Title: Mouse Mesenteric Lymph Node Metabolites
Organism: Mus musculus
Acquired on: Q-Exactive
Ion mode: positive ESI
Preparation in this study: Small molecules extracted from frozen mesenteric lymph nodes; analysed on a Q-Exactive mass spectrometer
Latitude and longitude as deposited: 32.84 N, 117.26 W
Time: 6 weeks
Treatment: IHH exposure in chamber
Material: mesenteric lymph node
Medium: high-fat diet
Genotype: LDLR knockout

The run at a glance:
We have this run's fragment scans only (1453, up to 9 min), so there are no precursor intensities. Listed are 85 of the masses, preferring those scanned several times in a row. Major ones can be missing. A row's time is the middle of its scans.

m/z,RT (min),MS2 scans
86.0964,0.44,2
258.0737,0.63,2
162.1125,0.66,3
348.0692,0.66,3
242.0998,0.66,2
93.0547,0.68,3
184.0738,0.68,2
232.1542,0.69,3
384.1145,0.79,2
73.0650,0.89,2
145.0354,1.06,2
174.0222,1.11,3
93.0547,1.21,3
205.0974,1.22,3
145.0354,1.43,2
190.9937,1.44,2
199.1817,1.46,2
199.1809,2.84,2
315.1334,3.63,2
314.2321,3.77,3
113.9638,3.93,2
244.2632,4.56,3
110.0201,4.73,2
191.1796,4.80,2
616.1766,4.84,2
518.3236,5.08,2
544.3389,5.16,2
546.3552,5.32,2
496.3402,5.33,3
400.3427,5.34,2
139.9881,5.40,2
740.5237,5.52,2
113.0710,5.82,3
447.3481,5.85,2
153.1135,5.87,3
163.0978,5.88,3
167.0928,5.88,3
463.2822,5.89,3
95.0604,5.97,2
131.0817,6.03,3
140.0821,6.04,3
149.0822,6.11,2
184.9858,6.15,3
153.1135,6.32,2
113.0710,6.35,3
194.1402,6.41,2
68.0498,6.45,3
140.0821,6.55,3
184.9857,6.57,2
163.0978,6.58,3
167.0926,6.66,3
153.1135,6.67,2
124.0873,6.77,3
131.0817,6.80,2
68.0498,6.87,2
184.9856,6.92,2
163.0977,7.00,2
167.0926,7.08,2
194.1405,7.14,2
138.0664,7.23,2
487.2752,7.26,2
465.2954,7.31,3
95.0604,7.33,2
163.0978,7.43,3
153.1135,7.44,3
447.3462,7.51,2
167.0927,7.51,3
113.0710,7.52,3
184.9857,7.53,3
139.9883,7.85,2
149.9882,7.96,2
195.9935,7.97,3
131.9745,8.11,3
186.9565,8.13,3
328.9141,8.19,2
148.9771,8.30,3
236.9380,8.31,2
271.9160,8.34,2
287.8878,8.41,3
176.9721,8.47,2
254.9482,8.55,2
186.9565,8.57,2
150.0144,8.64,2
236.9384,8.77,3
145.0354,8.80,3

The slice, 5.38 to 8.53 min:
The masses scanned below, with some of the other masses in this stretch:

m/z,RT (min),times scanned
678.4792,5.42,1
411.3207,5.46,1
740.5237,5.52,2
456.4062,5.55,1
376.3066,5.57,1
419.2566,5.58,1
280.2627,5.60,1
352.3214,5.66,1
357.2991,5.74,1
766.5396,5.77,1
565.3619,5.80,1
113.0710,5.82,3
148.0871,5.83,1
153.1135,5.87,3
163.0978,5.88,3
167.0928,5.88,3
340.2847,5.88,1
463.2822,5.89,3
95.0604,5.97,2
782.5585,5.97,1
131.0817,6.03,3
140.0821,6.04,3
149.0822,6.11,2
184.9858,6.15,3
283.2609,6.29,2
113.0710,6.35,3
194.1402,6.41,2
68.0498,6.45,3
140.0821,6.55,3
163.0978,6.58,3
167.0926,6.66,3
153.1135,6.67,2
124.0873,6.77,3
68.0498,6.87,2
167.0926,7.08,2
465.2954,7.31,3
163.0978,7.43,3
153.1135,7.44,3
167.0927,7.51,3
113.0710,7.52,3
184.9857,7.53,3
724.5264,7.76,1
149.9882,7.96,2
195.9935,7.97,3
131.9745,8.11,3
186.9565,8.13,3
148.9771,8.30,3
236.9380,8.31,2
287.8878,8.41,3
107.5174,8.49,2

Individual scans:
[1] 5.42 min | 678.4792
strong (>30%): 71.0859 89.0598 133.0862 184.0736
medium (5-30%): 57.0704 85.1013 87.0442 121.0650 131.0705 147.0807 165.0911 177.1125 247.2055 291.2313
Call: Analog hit: Nonoxynol-9 | CCCCCCCCCc1ccc(OCCOCCOCCOCCOCCOCCOCCOCCOCCO)cc1 | [M+NH4]+ | delta +44.0262 | +C2H4O. (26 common, 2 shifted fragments) That gives C35H64O11 ([M+NH4]+). The scaffold is a hypothesis.
Peak formulas, by exact mass: m/z 57.0704 C4H9+; m/z 71.0859 C5H11+; m/z 85.1013 C6H13+; m/z 87.0442 C4H7O2+; m/z 89.0598 C4H9O2+; m/z 121.0650 C8H9O+; m/z 131.0705 C6H11O3+; m/z 133.0862 C6H13O3+; m/z 147.0807 C10H11O+; m/z 165.0911 C10H13O2+; m/z 177.1125 C8H17O4+; m/z 247.2055 C17H27O+; m/z 291.2313 C19H31O2+

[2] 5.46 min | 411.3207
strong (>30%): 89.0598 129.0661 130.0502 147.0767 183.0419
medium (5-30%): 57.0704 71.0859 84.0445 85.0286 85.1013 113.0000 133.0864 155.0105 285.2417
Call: Tentatively the lipid FA 18:1 amide of glutamine (C23H42N2O4, [M+H]+). Estimated probability 0.50.
Peak formulas, by exact mass: m/z 57.0704 C4H9+; m/z 71.0859 C5H11+; m/z 84.0445 C4H6NO+; m/z 85.0286 C4H5O2+; m/z 85.1013 C6H13+; m/z 129.0661 C5H9N2O2+; m/z 130.0502 C5H8NO3+; m/z 147.0767 C5H11N2O3+; m/z 285.2417 C17H33O3+

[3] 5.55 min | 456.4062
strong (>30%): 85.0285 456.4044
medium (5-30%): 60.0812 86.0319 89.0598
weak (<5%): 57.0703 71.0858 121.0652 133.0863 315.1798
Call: Fragments are those of a acylcarnitine. Mass fits CAR 20:0, C27H53NO4, as [M+H]+.
Peak formulas, by exact mass: m/z 57.0703 C4H9+; m/z 60.0812 C3H10N+; m/z 71.0858 C5H11+; m/z 85.0285 C4H5O2+; m/z 121.0652 C8H9O+; m/z 456.4044 C27H54NO4+ (precursor)

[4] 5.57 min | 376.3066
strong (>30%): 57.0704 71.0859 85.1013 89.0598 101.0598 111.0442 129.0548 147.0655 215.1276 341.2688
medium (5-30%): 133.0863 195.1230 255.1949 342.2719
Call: Likely formula C20H38O5 ([M+NH4]+, ion C20H42NO5+). Estimated probability 0.99.
Peak formulas, by exact mass: m/z 57.0704 C4H9+; m/z 71.0859 C5H11+; m/z 85.1013 C6H13+; m/z 101.0598 C5H9O2+; m/z 111.0442 C6H7O2+; m/z 129.0548 C6H9O3+; m/z 147.0655 C6H11O4+; m/z 195.1230 C8H19O5+; m/z 341.2688 C20H37O4+ (loss of H2O + NH3)

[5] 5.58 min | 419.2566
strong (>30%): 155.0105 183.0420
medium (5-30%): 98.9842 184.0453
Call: The ion is C21H40O6P+. This ion alone may not settle the call. Estimated probability 0.91.
Peak formulas, by exact mass: m/z 98.9842 H4O4P+; m/z 155.0105 C3H8O5P+; m/z 183.0420 C5H12O5P+

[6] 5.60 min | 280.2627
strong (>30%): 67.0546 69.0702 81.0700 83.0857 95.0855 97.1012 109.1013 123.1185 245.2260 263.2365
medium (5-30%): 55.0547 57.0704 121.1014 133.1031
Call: The ion is C18H34NO+. Estimated probability 1.00.
Peak formulas, by exact mass: m/z 55.0547 C4H7+; m/z 57.0704 C4H9+; m/z 67.0546 C5H7+; m/z 69.0702 C5H9+; m/z 81.0700 C6H9+; m/z 83.0857 C6H11+; m/z 95.0855 C7H11+; m/z 97.1012 C7H13+; m/z 109.1013 C8H13+; m/z 121.1014 C9H13+; m/z 245.2260 C18H29+ (loss of H2O + NH3); m/z 263.2365 C18H31O+ (loss of NH3)

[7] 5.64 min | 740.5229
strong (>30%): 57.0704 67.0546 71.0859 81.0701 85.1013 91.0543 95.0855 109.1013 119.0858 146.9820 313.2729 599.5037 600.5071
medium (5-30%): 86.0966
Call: The ion is C41H75NO8P+. Estimated probability 1.00.
Peak formulas, by exact mass: m/z 57.0704 C4H9+; m/z 67.0546 C5H7+; m/z 71.0859 C5H11+; m/z 81.0701 C6H9+; m/z 85.1013 C6H13+; m/z 86.0966 C5H12N+; m/z 91.0543 C7H7+; m/z 95.0855 C7H11+; m/z 109.1013 C8H13+; m/z 119.0858 C9H11+; m/z 313.2729 C19H37O3+; m/z 599.5037 C39H67O4+

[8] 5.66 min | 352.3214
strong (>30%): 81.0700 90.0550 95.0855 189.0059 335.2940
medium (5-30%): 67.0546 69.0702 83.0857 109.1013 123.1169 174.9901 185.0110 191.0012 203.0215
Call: The ion is C22H42NO2+. Estimated probability 0.92.
Peak formulas, by exact mass: m/z 67.0546 C5H7+; m/z 69.0702 C5H9+; m/z 81.0700 C6H9+; m/z 83.0857 C6H11+; m/z 90.0550 C3H8NO2+; m/z 95.0855 C7H11+; m/z 109.1013 C8H13+; m/z 123.1169 C9H15+; m/z 335.2940 C22H39O2+ (loss of NH3)

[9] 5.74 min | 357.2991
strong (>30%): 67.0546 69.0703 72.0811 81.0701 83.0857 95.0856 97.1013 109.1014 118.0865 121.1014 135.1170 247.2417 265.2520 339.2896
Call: [M+H]+ of MG 18:1, C21H40O4. Estimated probability 0.95.
Peak formulas, by exact mass: m/z 67.0546 C5H7+; m/z 69.0703 C5H9+; m/z 81.0701 C6H9+; m/z 83.0857 C6H11+; m/z 95.0856 C7H11+; m/z 97.1013 C7H13+; m/z 109.1014 C8H13+; m/z 121.1014 C9H13+; m/z 135.1170 C10H15+; m/z 247.2417 C18H31+; m/z 265.2520 C18H33O+ (loss of C3H8O3); m/z 339.2896 C21H39O3+ (loss of H2O)

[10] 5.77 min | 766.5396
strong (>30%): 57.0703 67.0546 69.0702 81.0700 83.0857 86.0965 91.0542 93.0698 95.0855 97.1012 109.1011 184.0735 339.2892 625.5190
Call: The ion is C43H77NO8P+. Estimated probability 0.93.
Peak formulas, by exact mass: m/z 57.0703 C4H9+; m/z 67.0546 C5H7+; m/z 69.0702 C5H9+; m/z 81.0700 C6H9+; m/z 83.0857 C6H11+; m/z 86.0965 C5H12N+; m/z 91.0542 C7H7+; m/z 93.0698 C7H9+; m/z 95.0855 C7H11+; m/z 97.1012 C7H13+; m/z 109.1011 C8H13+; m/z 184.0735 C5H15NO4P+; m/z 339.2892 C21H39O3+; m/z 625.5190 C41H69O4+

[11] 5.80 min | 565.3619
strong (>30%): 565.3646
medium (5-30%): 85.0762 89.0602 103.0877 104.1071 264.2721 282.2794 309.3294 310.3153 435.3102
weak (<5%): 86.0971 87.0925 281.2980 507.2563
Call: Best ion formula, uncertain: C29H54N2NaO5S+. This ion alone may not settle the call. Estimated probability 0.73.
Peak formulas, by exact mass: m/z 85.0762 C4H9N2+; m/z 86.0971 C5H12N+; m/z 87.0925 C4H11N2+; m/z 103.0877 C4H11N2O+; m/z 104.1071 C5H14NO+; m/z 282.2794 C18H36NO+; m/z 565.3646 C29H54N2NaO5S+ (precursor)

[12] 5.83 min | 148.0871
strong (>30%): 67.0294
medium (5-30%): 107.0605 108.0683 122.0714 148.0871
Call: The ion is C8H10N3+. Estimated probability 1.00.
Peak formulas, by exact mass: m/z 67.0294 C3H3N2+ (loss of C5H7N); m/z 107.0605 C6H7N2+ (loss of C2H3N); m/z 108.0683 C6H8N2+•; m/z 122.0714 C6H8N3+ (loss of C2H2); m/z 148.0871 C8H10N3+ (precursor)

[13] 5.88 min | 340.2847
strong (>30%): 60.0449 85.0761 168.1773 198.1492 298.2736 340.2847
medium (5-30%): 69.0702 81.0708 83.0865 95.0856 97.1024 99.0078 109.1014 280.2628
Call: Best ion formula, uncertain: C20H38NO3+. Estimated probability 0.76.
Peak formulas, by exact mass: m/z 60.0449 C2H6NO+; m/z 69.0702 C5H9+; m/z 81.0708 C6H9+; m/z 83.0865 C6H11+; m/z 95.0856 C7H11+; m/z 97.1024 C7H13+; m/z 99.0078 C4H3O3+; m/z 109.1014 C8H13+; m/z 198.1492 C11H20NO2+; m/z 280.2628 C18H34NO+ (loss of C2H4O2); m/z 298.2736 C18H36NO2+ (loss of C2H2O); m/z 340.2847 C20H38NO3+ (precursor)

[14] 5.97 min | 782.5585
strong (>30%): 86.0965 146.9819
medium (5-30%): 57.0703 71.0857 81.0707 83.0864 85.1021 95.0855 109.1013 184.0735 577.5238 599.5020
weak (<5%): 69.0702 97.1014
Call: Low-mass fragments fit 109.1013 C8H13+, 95.0855 C7H11+, 86.0965 C5H12N+, 85.1021 C6H13+, 83.0864 C6H11+, 81.0707 C6H9+, 71.0857 C5H11+, 57.0703 C4H9+. No formula scored well. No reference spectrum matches.

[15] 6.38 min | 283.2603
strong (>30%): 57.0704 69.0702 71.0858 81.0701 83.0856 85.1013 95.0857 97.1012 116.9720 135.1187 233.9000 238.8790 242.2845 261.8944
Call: The ion is C18H35O2+.

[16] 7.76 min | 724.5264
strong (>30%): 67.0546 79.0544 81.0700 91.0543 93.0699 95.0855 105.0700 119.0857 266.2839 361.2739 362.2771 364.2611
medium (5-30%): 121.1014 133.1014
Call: The ion is C41H75NO7P+. Estimated probability 1.00. Class: Glycerophospholipids.
Peak formulas, by exact mass: m/z 67.0546 C5H7+; m/z 79.0544 C6H7+; m/z 81.0700 C6H9+; m/z 91.0543 C7H7+; m/z 93.0699 C7H9+; m/z 95.0855 C7H11+; m/z 105.0700 C8H9+; m/z 119.0857 C9H11+; m/z 121.1014 C9H13+; m/z 133.1014 C10H13+; m/z 266.2839 C18H36N+; m/z 361.2739 C23H37O3+

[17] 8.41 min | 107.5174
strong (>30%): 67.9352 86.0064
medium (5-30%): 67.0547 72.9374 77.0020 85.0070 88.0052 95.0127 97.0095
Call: No formula scored well. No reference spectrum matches.

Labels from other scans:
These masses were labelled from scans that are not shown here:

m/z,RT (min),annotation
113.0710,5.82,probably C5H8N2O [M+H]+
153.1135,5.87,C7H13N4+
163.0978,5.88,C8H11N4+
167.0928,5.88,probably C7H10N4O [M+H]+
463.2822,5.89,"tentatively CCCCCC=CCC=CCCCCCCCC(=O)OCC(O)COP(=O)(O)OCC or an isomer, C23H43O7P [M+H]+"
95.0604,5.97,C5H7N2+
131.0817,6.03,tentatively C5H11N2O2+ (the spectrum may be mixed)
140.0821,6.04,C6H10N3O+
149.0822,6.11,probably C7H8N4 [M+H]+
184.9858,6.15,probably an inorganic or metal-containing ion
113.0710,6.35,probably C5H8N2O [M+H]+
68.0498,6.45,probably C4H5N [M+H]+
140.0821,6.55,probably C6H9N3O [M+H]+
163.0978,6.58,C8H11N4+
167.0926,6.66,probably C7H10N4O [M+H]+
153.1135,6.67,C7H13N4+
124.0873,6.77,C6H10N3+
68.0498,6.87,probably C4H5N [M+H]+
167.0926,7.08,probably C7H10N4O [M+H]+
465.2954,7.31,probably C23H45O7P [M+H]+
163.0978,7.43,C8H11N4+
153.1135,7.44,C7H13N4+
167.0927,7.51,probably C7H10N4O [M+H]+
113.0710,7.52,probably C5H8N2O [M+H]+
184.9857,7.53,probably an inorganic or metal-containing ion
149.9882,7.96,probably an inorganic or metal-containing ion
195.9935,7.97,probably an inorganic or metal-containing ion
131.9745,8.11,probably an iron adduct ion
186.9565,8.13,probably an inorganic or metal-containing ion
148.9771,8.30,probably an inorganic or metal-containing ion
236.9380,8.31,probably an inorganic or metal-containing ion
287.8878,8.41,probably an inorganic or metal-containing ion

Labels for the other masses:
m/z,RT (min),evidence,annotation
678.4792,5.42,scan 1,probably C35H64O11 [M+NH4]+
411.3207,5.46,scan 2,"tentatively FA 18:1 amide of glutamine, C23H42N2O4 [M+H]+"
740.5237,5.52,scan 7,C41H75NO8P+
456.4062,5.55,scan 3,"CAR 20:0, C27H53NO4 [M+H]+"
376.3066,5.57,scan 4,probably C20H38O5 [M+NH4]+
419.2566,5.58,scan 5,probably C21H40O6P+
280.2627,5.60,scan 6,C18H34NO+
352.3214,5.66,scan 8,C22H42NO2+
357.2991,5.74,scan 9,"MG 18:1, C21H40O4 [M+H]+"
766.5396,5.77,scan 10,C43H77NO8P+
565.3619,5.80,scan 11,tentatively C29H54N2NaO5S+
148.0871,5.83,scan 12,C8H10N3+
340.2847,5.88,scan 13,tentatively C20H38NO3+
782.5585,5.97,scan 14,unlabelled
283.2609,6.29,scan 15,probably C18H35O2+
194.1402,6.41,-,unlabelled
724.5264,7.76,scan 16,C41H75NO7P+
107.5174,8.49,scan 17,unlabelled